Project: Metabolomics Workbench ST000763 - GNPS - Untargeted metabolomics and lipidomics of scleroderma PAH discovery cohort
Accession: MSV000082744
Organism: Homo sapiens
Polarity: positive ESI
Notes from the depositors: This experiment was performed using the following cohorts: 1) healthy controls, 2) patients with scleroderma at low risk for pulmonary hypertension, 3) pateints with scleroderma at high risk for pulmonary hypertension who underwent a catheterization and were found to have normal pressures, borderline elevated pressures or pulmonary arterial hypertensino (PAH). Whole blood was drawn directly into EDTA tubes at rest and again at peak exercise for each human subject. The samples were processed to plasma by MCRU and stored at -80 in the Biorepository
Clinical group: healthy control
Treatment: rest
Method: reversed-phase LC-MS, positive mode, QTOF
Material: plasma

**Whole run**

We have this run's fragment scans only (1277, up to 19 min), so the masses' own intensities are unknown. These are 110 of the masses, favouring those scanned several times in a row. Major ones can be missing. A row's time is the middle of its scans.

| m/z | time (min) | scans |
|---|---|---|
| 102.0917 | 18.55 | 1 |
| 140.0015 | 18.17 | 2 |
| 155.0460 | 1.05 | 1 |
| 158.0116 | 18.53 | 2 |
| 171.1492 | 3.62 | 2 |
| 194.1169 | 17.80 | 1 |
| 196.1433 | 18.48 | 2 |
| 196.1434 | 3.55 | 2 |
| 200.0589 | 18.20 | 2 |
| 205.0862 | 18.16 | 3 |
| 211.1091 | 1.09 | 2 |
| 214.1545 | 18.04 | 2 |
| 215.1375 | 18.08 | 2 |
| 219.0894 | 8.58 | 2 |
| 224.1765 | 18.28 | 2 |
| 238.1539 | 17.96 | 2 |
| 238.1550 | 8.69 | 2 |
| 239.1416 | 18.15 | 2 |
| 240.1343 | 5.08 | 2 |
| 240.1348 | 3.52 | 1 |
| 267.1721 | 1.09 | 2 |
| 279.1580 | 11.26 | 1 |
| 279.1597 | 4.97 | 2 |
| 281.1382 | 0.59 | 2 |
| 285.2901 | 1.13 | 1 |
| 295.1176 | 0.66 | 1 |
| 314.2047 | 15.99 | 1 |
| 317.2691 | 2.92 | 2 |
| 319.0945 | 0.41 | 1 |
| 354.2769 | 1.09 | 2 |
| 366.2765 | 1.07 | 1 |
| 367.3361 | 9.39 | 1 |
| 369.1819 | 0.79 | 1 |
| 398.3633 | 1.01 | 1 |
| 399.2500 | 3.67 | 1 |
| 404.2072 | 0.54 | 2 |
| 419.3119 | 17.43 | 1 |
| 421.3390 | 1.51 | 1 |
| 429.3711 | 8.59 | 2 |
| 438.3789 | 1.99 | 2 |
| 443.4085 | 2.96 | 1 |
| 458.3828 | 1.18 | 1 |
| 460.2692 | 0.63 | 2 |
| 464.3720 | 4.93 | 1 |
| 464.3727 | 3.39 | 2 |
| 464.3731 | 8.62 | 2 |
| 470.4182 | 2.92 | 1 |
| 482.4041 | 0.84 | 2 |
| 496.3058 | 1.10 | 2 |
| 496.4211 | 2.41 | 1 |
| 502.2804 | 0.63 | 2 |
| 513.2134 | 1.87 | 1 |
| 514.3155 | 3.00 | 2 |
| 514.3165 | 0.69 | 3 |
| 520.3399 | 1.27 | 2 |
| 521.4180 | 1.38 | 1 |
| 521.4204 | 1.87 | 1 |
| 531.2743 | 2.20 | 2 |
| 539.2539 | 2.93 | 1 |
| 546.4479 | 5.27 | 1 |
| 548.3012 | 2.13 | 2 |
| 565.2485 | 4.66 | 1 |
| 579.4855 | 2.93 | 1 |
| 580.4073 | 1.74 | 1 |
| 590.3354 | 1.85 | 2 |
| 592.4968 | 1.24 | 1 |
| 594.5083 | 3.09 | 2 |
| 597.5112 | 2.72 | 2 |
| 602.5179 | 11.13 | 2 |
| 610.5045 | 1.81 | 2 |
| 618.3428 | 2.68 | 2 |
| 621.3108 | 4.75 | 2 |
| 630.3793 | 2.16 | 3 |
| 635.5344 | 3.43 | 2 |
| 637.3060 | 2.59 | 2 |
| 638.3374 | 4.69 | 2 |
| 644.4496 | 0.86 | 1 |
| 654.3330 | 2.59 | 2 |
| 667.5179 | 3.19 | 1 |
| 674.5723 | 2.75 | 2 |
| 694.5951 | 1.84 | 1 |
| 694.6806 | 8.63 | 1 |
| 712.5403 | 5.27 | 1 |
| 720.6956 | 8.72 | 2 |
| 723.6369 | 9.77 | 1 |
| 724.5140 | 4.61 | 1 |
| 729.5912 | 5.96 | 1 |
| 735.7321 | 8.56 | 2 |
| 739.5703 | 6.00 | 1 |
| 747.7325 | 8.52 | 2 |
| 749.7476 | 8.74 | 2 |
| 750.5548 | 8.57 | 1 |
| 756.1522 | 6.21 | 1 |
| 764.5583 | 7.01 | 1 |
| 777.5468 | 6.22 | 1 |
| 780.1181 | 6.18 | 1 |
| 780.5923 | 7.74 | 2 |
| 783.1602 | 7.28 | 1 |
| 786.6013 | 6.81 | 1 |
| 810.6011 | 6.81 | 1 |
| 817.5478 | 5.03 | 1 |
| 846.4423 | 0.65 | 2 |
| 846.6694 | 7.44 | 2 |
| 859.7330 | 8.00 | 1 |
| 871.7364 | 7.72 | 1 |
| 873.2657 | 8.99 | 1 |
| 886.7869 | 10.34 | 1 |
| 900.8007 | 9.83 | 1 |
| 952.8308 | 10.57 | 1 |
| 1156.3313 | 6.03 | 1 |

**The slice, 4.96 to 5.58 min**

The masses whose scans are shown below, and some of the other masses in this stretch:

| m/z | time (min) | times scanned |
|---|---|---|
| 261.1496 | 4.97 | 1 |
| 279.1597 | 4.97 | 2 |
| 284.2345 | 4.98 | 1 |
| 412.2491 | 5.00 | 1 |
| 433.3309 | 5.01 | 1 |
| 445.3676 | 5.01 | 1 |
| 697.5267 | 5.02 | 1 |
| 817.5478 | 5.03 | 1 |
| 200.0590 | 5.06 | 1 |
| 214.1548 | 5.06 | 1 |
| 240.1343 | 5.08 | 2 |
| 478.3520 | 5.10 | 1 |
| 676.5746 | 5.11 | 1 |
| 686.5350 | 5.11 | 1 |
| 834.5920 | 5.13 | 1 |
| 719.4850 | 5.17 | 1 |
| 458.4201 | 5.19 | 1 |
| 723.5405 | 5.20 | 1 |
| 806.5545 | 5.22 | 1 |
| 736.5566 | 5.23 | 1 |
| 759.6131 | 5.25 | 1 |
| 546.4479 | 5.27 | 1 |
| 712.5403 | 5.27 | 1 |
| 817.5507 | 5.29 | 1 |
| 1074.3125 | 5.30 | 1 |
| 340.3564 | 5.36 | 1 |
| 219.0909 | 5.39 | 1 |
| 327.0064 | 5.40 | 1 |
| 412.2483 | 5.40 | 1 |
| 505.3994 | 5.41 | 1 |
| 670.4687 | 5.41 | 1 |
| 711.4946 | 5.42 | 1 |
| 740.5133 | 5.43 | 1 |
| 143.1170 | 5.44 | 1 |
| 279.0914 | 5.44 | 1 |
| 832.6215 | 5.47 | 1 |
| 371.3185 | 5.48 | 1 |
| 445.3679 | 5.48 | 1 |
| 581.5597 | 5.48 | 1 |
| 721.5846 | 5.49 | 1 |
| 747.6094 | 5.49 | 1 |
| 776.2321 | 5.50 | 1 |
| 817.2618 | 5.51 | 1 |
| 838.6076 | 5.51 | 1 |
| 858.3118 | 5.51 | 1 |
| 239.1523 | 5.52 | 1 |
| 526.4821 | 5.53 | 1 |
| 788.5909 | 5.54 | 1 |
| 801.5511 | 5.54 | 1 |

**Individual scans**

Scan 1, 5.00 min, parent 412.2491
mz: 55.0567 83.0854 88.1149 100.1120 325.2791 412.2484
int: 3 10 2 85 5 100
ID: Tentative formulas, best first: C25H34NO4+, score 0.56. Top candidate: [M+H]+ of C25H33NO4. If C25H34NO4+: assigned product ions: 100.1120 C6H14N+, 83.0854 C6H11+. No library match.

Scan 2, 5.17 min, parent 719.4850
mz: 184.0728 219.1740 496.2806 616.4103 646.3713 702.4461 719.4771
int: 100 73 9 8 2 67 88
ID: Tentative formulas, best first: C38H72O10P+, score 0.27. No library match.

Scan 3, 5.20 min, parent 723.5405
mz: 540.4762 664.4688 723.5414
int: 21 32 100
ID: A weak lead: SM 34:2;O2, C39H77N2O6P, [M+Na]+.
Peak formulas, by exact mass:
664.4688: C36H68NNaO6P+
723.5414: C39H77N2NaO6P+ (precursor)

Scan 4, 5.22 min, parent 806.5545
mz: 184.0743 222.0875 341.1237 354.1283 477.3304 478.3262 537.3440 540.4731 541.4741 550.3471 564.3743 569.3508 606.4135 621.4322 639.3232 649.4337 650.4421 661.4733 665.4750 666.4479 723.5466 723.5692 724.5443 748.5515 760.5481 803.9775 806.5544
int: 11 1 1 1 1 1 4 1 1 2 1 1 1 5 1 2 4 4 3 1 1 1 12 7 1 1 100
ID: Ion formula probably C42H81NO11P+.
Peak formulas, by exact mass:
184.0743: C5H15NO4P+
341.1237: C16H21O8+
541.4741: C33H66O3P+
606.4135: C31H61NO8P+
650.4421: C33H65NO9P+
665.4750: C35H70O9P+
748.5515: C40H79NO9P+
760.5481: C41H79NO9P+
806.5544: C42H81NO11P+ (precursor)

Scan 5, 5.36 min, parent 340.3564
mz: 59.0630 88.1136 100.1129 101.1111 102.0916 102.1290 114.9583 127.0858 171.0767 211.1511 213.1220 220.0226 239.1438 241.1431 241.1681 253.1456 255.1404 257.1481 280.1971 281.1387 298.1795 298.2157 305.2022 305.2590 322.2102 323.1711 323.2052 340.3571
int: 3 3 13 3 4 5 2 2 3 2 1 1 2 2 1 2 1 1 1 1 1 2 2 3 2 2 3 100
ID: Ion formula probably C22H46NO+. This scan alone may not settle the call.

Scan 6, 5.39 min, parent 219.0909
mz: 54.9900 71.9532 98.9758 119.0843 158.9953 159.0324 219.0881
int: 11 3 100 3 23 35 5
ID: Reads as metal adduct ion.

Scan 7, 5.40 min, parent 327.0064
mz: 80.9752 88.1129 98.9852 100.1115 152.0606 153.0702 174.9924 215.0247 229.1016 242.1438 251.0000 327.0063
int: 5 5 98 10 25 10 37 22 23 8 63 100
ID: Ion C9H19Cl3O4P+, likely [M+H]+ of C9H18Cl3O4P; structure open.

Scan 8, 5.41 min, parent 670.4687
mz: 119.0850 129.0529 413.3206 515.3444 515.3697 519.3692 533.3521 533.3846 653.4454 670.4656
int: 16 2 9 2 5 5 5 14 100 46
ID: Ion C40H64NO7+, likely [M+NH4]+ of C40H60O7; structure open.
Peak formulas, by exact mass:
119.0850: C9H11+
519.3692: C31H51O6+
533.3846: C32H53O6+
653.4454: C40H61O7+
670.4656: C40H64NO7+ (precursor)

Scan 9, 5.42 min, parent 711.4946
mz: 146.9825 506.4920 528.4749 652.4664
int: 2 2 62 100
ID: Ion formula probably C42H67N2O7+. Another ion of the same compound would help confirm this.

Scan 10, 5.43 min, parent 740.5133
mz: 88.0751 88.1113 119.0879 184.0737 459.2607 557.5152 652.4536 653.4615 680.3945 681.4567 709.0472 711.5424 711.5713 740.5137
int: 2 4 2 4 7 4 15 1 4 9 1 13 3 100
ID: Low-mass fragments fit 88.1113 C5H14N+, 88.0751 C4H10NO+. No confident formula. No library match.

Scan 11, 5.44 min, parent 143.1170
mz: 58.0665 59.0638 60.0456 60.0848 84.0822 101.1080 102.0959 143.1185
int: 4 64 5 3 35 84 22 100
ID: Ion formula probably C7H15N2O+. The call may need more than this one scan.

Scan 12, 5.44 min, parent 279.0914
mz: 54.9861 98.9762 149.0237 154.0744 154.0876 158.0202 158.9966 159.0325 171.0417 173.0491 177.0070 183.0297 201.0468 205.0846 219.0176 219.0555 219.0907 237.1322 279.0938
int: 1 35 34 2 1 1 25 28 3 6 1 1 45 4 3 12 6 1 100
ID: Reads as metal adduct ion.

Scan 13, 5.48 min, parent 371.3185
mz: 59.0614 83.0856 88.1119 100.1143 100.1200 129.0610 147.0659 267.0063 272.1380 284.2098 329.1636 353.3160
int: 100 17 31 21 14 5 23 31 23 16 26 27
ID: Low-mass fragments fit 88.1119 C5H14N+, 83.0856 C6H11+. No confident formula. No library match.

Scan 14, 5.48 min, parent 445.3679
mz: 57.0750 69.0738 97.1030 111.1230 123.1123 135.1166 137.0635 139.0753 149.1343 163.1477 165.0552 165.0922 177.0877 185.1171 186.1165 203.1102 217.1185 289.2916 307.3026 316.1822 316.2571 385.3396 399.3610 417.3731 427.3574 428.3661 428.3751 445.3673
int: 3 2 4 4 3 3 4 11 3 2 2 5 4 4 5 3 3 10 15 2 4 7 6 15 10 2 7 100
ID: Ion formula probably C29H49O3+. This scan alone may not settle the call.

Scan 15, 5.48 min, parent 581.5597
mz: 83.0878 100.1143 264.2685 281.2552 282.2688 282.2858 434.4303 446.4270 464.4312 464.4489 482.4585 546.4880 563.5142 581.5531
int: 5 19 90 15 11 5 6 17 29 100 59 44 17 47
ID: Tentative formulas, best first: C36H73N2O3+, score 0.19. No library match.

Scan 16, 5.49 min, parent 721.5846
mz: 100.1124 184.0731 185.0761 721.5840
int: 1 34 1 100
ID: Ion C39H82N2O7P+, likely [M+H]+ of C39H81N2O7P; structure open.
Peak formulas, by exact mass:
184.0731: C5H15NO4P+
721.5840: C39H82N2O7P+ (precursor)

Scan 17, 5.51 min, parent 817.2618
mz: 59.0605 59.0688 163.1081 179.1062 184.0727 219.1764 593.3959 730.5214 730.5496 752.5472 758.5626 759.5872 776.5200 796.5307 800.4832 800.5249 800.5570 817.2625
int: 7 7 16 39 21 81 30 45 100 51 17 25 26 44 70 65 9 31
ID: Low-mass fragments fit 163.1081 C6H15N2O3+, 59.0605 C2H7N2+. No confident formula. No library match.

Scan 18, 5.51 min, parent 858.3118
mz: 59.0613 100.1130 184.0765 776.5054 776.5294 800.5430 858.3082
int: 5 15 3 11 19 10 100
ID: Low-mass fragments fit 100.1130 C6H14N+, 59.0613 C2H7N2+. No confident formula. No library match.

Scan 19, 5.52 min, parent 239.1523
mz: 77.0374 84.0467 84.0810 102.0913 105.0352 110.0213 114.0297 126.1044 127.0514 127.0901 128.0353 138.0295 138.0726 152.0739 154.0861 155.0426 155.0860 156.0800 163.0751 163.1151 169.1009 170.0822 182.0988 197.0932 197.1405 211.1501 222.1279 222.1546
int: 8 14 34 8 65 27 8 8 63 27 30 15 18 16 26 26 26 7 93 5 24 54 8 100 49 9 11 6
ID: Low-mass fragments fit 170.0822 C8H12NO3+, 169.1009 C13H13+, 84.0810 C5H10N+. Commonly read as 84.0810 (lysine or pipecolate immonium), though other structures fit. No confident formula. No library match.

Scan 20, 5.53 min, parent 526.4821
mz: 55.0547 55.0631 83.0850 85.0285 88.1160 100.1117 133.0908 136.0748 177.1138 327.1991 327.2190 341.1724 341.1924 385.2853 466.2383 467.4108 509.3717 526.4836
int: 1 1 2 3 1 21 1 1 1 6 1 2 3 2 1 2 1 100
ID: The ion is C32H64NO4+. This scan alone may not settle the call.
Peak formulas, by exact mass:
83.0850: C6H11+
85.0285: C4H5O2+
100.1117: C6H14N+
467.4108: C29H55O4+
526.4836: C32H64NO4+ (precursor)

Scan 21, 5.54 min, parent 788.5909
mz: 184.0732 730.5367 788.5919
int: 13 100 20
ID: Ion formula probably C42H83N3O8P+.
Peak formulas, by exact mass:
184.0732: C5H15NO4P+
730.5367: C40H77NO8P+
788.5919: C42H83N3O8P+ (precursor)
Candidates for C42H82N3O8P [M+H]+, with the chance of each:
14% CCCCCCCCCCCCCCCC(=O)OCC(COP(=O)([O-])OCC[N+](C)(C)C)OC(=O)CCCCCCCCCCCCC1(CCCC)N=N1
5% CCCCCCCCCCCCCCCCCC(=O)OCC(COP(=O)([O-])OCC[N+](C)(C)C)OC(=O)CCCCCCCCCCC1(CCCC)N=N1
3% CCCCCCCCCCCCCCCCCC(=O)OCC(COP(=O)([O-])OCC[N+](C)(C)C)OC(=O)CCCCC1(CCCCCCCCCC)N=N1
78% other

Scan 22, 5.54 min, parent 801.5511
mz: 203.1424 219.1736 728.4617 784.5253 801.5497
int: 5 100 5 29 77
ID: Tentatively Irganox 3114, CC(C)(C)c1cc(Cn2c(=O)n(Cc3cc(C(C)(C)C)c(O)c(C(C)(C)C)c3)c(=O)n(Cc3cc(C(C)(C)C)c(O)c(C(C)(C)C)c3)c2=O)cc(C(C)(C)C)c1O (C48H69N3O6, [M+NH4]+). Likely class: Benzene and substituted derivatives.
Peak formulas, by exact mass:
728.4617: C44H62N3O6+
784.5253: C48H70N3O6+
801.5497: C48H73N4O6+ (precursor)
Candidates for C48H69N3O6 [M+NH4]+, with the chance of each:
66% Irganox 3114, CC(C)(C)c1cc(Cn2c(=O)n(Cc3cc(C(C)(C)C)c(O)c(C(C)(C)C)c3)c(=O)n(Cc3cc(C(C)(C)C)c(O)c(C(C)(C)C)c3)c2=O)cc(C(C)(C)C)c1O
34% other

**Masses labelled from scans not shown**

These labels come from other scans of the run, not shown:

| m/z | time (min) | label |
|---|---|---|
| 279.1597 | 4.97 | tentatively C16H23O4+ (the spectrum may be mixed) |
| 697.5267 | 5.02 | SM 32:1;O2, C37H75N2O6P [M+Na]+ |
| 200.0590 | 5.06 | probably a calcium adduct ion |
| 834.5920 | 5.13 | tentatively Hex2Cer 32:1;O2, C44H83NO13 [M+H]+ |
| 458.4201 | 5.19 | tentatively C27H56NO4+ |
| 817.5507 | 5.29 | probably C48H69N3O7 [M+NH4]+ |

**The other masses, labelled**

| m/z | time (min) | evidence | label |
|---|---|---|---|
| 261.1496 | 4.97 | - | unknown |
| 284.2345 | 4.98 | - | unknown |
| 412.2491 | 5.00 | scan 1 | unknown |
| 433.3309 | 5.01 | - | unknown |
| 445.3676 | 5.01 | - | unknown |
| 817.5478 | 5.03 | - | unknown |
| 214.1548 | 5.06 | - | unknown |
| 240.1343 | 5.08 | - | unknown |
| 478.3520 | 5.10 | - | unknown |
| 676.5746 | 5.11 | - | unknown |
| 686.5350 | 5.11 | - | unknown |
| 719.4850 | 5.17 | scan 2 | unknown |
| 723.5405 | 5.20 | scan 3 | tentatively SM 34:2;O2, C39H77N2O6P [M+Na]+ |
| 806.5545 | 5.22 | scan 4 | tentatively C42H81NO11P+ |
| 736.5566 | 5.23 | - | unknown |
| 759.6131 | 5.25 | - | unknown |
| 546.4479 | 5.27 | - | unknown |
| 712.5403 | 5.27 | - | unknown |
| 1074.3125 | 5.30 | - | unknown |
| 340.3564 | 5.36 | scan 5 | tentatively C22H46NO+ |
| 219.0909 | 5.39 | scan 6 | probably a metal adduct ion |
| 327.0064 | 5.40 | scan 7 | probably C9H18Cl3O4P [M+H]+ |
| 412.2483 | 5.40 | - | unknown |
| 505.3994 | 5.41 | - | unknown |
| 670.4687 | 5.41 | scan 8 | probably C40H60O7 [M+NH4]+ |
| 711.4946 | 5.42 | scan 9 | tentatively C42H67N2O7+ |
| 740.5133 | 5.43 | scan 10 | unknown |
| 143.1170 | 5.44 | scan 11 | tentatively C7H15N2O+ |
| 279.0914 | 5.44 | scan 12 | probably a metal adduct ion |
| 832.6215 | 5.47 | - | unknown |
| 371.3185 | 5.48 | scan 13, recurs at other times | unknown (perhaps background, or a peak's tail) |
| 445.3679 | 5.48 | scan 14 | tentatively C29H49O3+ |
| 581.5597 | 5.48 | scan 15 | unknown |
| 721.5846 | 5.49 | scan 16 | probably C39H81N2O7P [M+H]+ |
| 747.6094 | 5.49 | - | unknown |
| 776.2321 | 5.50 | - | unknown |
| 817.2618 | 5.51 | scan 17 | unknown |
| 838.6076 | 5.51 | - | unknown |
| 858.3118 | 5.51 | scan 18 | unknown |
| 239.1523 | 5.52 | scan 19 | unknown |
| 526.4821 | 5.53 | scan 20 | probably C32H64NO4+ |
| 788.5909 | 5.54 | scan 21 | tentatively C42H83N3O8P+ |
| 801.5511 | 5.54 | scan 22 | tentatively Irganox 3114, C48H69N3O6 [M+NH4]+, usually a lab contaminant |